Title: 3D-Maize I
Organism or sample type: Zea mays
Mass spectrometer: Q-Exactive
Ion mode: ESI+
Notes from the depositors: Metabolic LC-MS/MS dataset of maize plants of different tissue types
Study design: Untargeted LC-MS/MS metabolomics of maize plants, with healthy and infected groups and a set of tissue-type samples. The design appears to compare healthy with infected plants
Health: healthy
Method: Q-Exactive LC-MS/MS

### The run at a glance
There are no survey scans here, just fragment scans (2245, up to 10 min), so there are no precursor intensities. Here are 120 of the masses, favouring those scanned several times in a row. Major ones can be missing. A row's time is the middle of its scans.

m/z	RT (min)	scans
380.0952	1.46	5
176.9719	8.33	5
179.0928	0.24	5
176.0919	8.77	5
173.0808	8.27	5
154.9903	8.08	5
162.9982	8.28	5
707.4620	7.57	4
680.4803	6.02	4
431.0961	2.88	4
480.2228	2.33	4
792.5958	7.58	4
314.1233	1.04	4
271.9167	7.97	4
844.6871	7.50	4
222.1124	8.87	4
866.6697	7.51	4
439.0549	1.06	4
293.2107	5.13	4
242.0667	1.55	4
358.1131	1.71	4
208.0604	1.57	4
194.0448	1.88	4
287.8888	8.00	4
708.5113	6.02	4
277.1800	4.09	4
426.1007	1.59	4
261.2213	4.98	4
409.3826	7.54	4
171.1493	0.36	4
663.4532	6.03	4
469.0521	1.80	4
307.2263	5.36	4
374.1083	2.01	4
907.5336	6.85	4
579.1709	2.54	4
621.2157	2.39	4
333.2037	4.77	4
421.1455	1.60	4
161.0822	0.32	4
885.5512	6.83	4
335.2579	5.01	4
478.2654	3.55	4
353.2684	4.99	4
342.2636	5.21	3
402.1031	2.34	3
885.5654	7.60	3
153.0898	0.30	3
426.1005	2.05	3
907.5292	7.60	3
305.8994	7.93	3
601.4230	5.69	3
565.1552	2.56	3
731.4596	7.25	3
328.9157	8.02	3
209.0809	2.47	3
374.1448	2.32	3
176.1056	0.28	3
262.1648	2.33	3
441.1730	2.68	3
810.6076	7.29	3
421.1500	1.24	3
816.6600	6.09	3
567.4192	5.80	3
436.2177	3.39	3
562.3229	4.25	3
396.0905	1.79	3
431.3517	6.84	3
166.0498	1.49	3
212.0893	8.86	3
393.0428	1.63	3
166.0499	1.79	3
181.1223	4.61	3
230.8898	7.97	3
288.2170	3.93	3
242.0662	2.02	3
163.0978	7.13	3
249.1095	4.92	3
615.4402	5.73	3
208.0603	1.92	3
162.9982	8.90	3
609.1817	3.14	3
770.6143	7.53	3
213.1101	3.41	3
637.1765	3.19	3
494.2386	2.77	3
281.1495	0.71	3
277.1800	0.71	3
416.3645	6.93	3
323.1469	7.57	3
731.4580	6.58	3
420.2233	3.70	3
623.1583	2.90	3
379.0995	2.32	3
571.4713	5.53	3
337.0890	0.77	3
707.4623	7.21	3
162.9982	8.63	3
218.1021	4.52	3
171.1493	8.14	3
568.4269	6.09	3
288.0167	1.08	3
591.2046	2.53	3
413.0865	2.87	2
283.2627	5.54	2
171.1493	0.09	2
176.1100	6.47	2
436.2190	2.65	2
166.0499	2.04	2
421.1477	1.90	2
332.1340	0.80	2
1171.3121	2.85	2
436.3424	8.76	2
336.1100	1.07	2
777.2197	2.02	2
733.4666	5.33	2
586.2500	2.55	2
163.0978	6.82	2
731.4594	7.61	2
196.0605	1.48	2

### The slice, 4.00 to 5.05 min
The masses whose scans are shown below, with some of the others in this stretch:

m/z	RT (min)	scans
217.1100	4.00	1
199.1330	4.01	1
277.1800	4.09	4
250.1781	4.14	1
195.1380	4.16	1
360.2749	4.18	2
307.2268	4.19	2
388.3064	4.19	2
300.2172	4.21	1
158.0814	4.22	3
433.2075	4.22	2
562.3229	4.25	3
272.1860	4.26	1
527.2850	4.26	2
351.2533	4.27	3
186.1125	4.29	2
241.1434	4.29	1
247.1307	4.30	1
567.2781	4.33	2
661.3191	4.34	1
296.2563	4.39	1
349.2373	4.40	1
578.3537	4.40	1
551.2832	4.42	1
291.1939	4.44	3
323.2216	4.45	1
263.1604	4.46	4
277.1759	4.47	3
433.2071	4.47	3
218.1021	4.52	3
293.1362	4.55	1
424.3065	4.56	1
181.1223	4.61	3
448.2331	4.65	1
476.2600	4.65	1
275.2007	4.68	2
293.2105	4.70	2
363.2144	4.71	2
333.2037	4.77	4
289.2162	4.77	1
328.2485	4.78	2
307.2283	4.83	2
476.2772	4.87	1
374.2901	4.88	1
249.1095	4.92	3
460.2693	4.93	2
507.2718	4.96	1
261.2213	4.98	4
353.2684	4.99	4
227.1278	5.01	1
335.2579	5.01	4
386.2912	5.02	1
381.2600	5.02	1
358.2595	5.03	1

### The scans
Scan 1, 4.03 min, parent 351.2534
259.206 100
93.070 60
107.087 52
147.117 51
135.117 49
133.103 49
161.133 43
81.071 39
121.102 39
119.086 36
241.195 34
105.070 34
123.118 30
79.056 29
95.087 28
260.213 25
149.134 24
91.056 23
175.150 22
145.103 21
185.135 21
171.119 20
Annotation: Ion C21H35O4+, likely [M+H]+ of C21H34O4; structure open.
Peak formulas, by exact mass: 260.213 C18H28O+•; 259.206 C18H27O+; 241.195 C18H25+; 161.133 C12H17+; 147.117 C11H15+; 135.117 C10H15+; 121.102 C9H13+; 119.086 C9H11+; 105.070 C8H9+; 93.070 C7H9+; 81.071 C6H9+

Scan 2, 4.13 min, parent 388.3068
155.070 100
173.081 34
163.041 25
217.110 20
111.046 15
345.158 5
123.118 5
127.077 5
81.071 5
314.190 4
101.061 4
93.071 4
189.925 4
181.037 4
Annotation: Tentative composition C21H42NO5+. A better scan would help confirm this.
Peak formulas, by exact mass: 173.081 C8H13O4+; 155.070 C8H11O3+; 93.071 C7H9+; 81.071 C6H9+

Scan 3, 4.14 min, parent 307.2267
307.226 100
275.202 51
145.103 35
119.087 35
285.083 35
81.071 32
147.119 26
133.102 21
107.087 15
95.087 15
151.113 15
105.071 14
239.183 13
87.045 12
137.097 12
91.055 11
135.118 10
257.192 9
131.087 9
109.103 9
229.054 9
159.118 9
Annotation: Ion formula C19H31O3+; adduct and structure open.

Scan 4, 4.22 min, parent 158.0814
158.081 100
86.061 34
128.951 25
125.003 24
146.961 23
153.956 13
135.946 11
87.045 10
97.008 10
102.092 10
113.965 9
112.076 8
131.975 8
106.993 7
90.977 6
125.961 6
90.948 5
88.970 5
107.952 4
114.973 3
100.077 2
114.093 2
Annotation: Ion formula C7H12NO3+; adduct and structure open. This ion alone may not settle the call.

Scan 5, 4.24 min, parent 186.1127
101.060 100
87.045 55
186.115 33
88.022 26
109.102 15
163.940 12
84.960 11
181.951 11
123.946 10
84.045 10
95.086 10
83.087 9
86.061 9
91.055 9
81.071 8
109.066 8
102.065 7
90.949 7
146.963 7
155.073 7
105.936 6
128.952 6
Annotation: Tentative composition C9H16NO3+.
Peak formulas, by exact mass: 109.102 C8H13+; 101.060 C5H9O2+; 95.086 C7H11+; 91.055 C7H7+; 87.045 C4H7O2+; 86.061 C4H8NO+; 84.045 C4H6NO+; 81.071 C6H9+

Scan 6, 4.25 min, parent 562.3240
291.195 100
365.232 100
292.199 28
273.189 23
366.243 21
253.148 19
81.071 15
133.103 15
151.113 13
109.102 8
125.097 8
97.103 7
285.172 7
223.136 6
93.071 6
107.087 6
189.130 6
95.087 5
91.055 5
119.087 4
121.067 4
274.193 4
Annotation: Tentative composition C27H48NO11+. A better scan would help confirm this.
Peak formulas, by exact mass: 366.243 C24H32NO2+; 365.232 C21H33O5+; 291.195 C18H27O3+; 109.102 C8H13+; 95.087 C7H11+; 91.055 C7H7+

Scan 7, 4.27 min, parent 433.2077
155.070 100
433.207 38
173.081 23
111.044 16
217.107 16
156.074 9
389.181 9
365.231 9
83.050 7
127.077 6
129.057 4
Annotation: [M+H]+ of C20H32O10; best candidate, uncertain: 1,4,7,14,17,20-hexaoxacyclohexacosane-8,13,21,26-tetrone, O=C1CCCCC(=O)OCCOCCOC(=O)CCCCC(=O)OCCOCCO1.
Peak formulas, by exact mass: 433.207 C20H33O10+ (precursor); 389.181 C18H29O9+; 217.107 C10H17O5+; 173.081 C8H13O4+; 155.070 C8H11O3+; 111.044 C6H7O2+; 83.050 C5H7O+
Ranked candidates for C20H32O10 [M+H]+: 1,4,7,14,17,20-hexaoxacyclohexacosane-8,13,21,26-tetrone, O=C1CCCCC(=O)OCCOCCOC(=O)CCCCC(=O)OCCOCCO1: 67%; other: 33%

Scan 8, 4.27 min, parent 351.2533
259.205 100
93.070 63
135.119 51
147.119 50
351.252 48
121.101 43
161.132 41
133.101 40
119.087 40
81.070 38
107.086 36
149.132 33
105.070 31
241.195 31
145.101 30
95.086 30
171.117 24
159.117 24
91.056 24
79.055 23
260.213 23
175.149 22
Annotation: Ion C21H35O4+, likely [M+H]+ of C21H34O4; structure open.
Peak formulas, by exact mass: 351.252 C21H35O4+ (precursor); 260.213 C18H28O+•; 259.205 C18H27O+; 241.195 C18H25+; 175.149 C13H19+; 171.117 C13H15+; 161.132 C12H17+; 159.117 C12H15+; 149.132 C11H17+; 145.101 C11H13+; 133.101 C10H13+; 121.101 C9H13+; 107.086 C8H11+; 105.070 C8H9+; 95.086 C7H11+; 93.070 C7H9+; 81.070 C6H9+; 79.055 C6H7+

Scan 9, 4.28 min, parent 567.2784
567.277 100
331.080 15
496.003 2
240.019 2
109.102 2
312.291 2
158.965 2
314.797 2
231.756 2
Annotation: Ion formula C27H44NaO11+; adduct and structure open. A better scan would help confirm this.

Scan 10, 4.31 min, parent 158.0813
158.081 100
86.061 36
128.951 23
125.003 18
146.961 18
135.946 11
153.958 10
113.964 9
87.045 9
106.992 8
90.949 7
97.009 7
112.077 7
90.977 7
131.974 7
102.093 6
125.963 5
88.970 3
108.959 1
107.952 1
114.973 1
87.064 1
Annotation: Ion formula C7H12NO3+; adduct and structure open. This ion alone may not settle the call.

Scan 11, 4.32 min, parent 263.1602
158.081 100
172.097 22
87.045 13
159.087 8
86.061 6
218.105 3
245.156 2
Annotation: Tentative composition C11H23N2O5+.
Peak formulas, by exact mass: 172.097 C8H14NO3+; 158.081 C7H12NO3+; 87.045 C4H7O2+
Ranked candidates: NCCOCCOCCNC(=O)CCCC(=O)O as [M+H]+: 6%; 2-(butanoylamino)-5-ethoxy-5-oxopentanoic acid, CCCC(=O)NC(CCC(=O)OCC)C(=O)O as [M+NH4]+: 6%; other: 88%

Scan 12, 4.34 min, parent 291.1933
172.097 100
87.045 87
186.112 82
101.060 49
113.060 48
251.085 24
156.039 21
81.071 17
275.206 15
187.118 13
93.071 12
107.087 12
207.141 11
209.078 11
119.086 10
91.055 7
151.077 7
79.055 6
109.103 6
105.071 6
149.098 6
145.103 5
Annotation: Tentative composition C18H27O3+. Some main peaks are unassigned, so the spectrum may be mixed.

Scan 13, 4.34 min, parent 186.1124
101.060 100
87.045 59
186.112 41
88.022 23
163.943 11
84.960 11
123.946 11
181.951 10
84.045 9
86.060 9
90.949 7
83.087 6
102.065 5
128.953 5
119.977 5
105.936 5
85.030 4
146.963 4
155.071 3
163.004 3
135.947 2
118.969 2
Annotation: Tentative composition C9H16NO3+.
Peak formulas, by exact mass: 186.112 C9H16NO3+ (precursor); 101.060 C5H9O2+; 87.045 C4H7O2+; 86.060 C4H8NO+; 84.045 C4H6NO+

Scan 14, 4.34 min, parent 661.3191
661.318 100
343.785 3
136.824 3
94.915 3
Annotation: Tentative composition C30H54KO13+. This ion alone may not settle the call.

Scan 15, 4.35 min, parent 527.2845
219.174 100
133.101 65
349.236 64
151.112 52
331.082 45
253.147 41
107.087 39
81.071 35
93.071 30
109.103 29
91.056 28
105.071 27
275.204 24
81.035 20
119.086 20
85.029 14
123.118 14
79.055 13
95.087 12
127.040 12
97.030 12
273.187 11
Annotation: Low-mass fragments fit 151.112 C10H15O+, 133.101 C10H13+, 119.086 C9H11+. No formula scored well. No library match.

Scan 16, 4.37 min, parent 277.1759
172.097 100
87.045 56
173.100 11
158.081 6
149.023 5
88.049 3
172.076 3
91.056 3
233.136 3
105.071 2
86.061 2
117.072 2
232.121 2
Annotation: Tentative composition C12H25N2O5+.
Peak formulas, by exact mass: 172.097 C8H14NO3+; 158.081 C7H12NO3+; 149.023 C8H5O3+; 87.045 C4H7O2+

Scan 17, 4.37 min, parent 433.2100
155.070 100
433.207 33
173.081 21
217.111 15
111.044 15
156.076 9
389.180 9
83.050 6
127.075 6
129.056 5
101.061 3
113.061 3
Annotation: Low-mass fragments fit 155.070 C8H11O3+, 127.075 C7H11O2+, 111.044 C6H7O2+, 83.050 C5H7O+. No formula scored well. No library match.

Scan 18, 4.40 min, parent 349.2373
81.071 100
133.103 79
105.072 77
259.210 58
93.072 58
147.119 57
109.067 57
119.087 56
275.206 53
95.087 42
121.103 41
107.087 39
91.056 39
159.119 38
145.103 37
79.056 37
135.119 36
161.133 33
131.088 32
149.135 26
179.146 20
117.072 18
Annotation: Ion formula C21H33O4+; adduct and structure open. A better scan would help confirm this. Some main peaks are unassigned, so the spectrum may be mixed.

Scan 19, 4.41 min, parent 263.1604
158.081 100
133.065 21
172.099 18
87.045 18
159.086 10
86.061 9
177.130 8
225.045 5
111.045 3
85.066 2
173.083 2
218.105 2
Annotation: Tentative composition C11H23N2O5+. A better scan would help confirm this.
Peak formulas, by exact mass: 172.099 C11H12N2+•; 158.081 C7H12NO3+; 133.065 C9H9O+; 87.045 C4H7O2+

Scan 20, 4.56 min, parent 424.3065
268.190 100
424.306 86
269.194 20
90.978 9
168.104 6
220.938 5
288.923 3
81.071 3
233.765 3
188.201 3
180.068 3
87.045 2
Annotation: Tentative formulas, best first: C24H42NO5+, score 0.42. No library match.

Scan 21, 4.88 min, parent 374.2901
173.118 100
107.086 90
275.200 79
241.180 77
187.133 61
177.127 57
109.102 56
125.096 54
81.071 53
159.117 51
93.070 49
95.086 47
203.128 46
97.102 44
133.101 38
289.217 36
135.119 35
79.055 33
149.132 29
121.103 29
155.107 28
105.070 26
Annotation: Ion C20H40NO5+, likely [M+NH4]+ of C20H36O5; structure open.
Peak formulas, by exact mass: 289.217 C19H29O2+; 275.200 C18H27O2+; 241.180 C14H25O3+; 203.128 C10H19O4+; 187.133 C10H19O3+; 177.127 C12H17O+; 173.118 C9H17O3+; 159.117 C12H15+; 155.107 C9H15O2+; 149.132 C11H17+; 133.101 C10H13+; 125.096 C8H13O+; 109.102 C8H13+; 107.086 C8H11+; 105.070 C8H9+; 97.102 C7H13+; 95.086 C7H11+; 93.070 C7H9+; 81.071 C6H9+; 79.055 C6H7+

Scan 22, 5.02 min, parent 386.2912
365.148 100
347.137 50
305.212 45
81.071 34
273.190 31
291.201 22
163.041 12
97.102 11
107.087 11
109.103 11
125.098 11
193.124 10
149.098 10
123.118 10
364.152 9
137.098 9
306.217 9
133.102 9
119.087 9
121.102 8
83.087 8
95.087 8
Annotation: Low-mass fragments fit 121.102 C9H13+. No formula scored well. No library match.

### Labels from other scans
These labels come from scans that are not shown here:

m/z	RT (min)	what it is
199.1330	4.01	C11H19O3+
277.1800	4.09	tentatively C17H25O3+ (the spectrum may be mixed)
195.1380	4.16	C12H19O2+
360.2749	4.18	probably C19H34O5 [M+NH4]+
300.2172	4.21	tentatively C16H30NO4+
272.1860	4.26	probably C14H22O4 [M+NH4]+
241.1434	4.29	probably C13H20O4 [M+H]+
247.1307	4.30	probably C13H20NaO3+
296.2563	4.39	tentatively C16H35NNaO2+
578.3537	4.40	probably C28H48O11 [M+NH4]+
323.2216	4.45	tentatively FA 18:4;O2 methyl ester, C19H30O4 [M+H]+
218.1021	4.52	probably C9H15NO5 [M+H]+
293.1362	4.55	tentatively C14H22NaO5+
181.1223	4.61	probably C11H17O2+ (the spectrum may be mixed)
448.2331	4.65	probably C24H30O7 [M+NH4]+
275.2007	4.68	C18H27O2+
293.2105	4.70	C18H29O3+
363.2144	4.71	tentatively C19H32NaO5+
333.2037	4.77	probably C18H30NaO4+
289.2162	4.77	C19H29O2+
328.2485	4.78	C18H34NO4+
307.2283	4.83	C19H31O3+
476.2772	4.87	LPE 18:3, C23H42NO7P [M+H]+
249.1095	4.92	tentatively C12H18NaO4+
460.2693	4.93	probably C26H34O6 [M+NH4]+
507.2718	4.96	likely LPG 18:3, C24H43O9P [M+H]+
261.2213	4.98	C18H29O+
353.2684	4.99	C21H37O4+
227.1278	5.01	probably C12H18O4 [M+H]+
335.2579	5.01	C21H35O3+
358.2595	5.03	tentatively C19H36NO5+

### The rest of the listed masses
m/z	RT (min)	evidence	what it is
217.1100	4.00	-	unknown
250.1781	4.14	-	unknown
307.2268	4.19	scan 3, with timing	probably [M+H-2H2O]+ of the molecule that gives 360.2749 (C19H34O5)
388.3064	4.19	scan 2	tentatively C21H42NO5+
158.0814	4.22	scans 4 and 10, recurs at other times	probably C7H12NO3+ (perhaps background, or a peak's tail)
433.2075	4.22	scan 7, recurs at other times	tentatively 1,4,7,14,17,20-hexaoxacyclohexacosane-8,13,21,26-tetrone, C20H32O10 [M+H]+, usually a lab contaminant (perhaps background, or a peak's tail)
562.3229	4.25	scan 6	tentatively C27H48NO11+
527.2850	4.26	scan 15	unknown
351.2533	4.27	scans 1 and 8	probably C21H34O4 [M+H]+
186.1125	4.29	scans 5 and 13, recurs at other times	tentatively C9H16NO3+ (perhaps background, or a peak's tail)
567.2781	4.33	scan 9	probably C27H44NaO11+
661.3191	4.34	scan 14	tentatively C30H54KO13+
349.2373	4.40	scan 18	probably C21H33O4+ (the spectrum may be mixed)
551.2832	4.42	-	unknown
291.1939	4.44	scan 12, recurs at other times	tentatively C18H27O3+ (the spectrum may be mixed) (perhaps background, or a peak's tail)
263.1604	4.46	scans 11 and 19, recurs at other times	tentatively C11H23N2O5+ (perhaps background, or a peak's tail)
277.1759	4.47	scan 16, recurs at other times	tentatively C12H25N2O5+ (perhaps background, or a peak's tail)
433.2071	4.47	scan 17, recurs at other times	unknown (perhaps background, or a peak's tail)
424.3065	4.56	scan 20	unknown
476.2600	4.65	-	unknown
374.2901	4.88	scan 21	probably C20H36O5 [M+NH4]+
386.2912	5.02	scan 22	unknown
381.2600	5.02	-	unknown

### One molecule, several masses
- At 4.18 min, 2 masses probably come from one molecule, C19H34O5: 360.2749 [M+NH4]+ and 307.2268 [M+H-2H2O]+.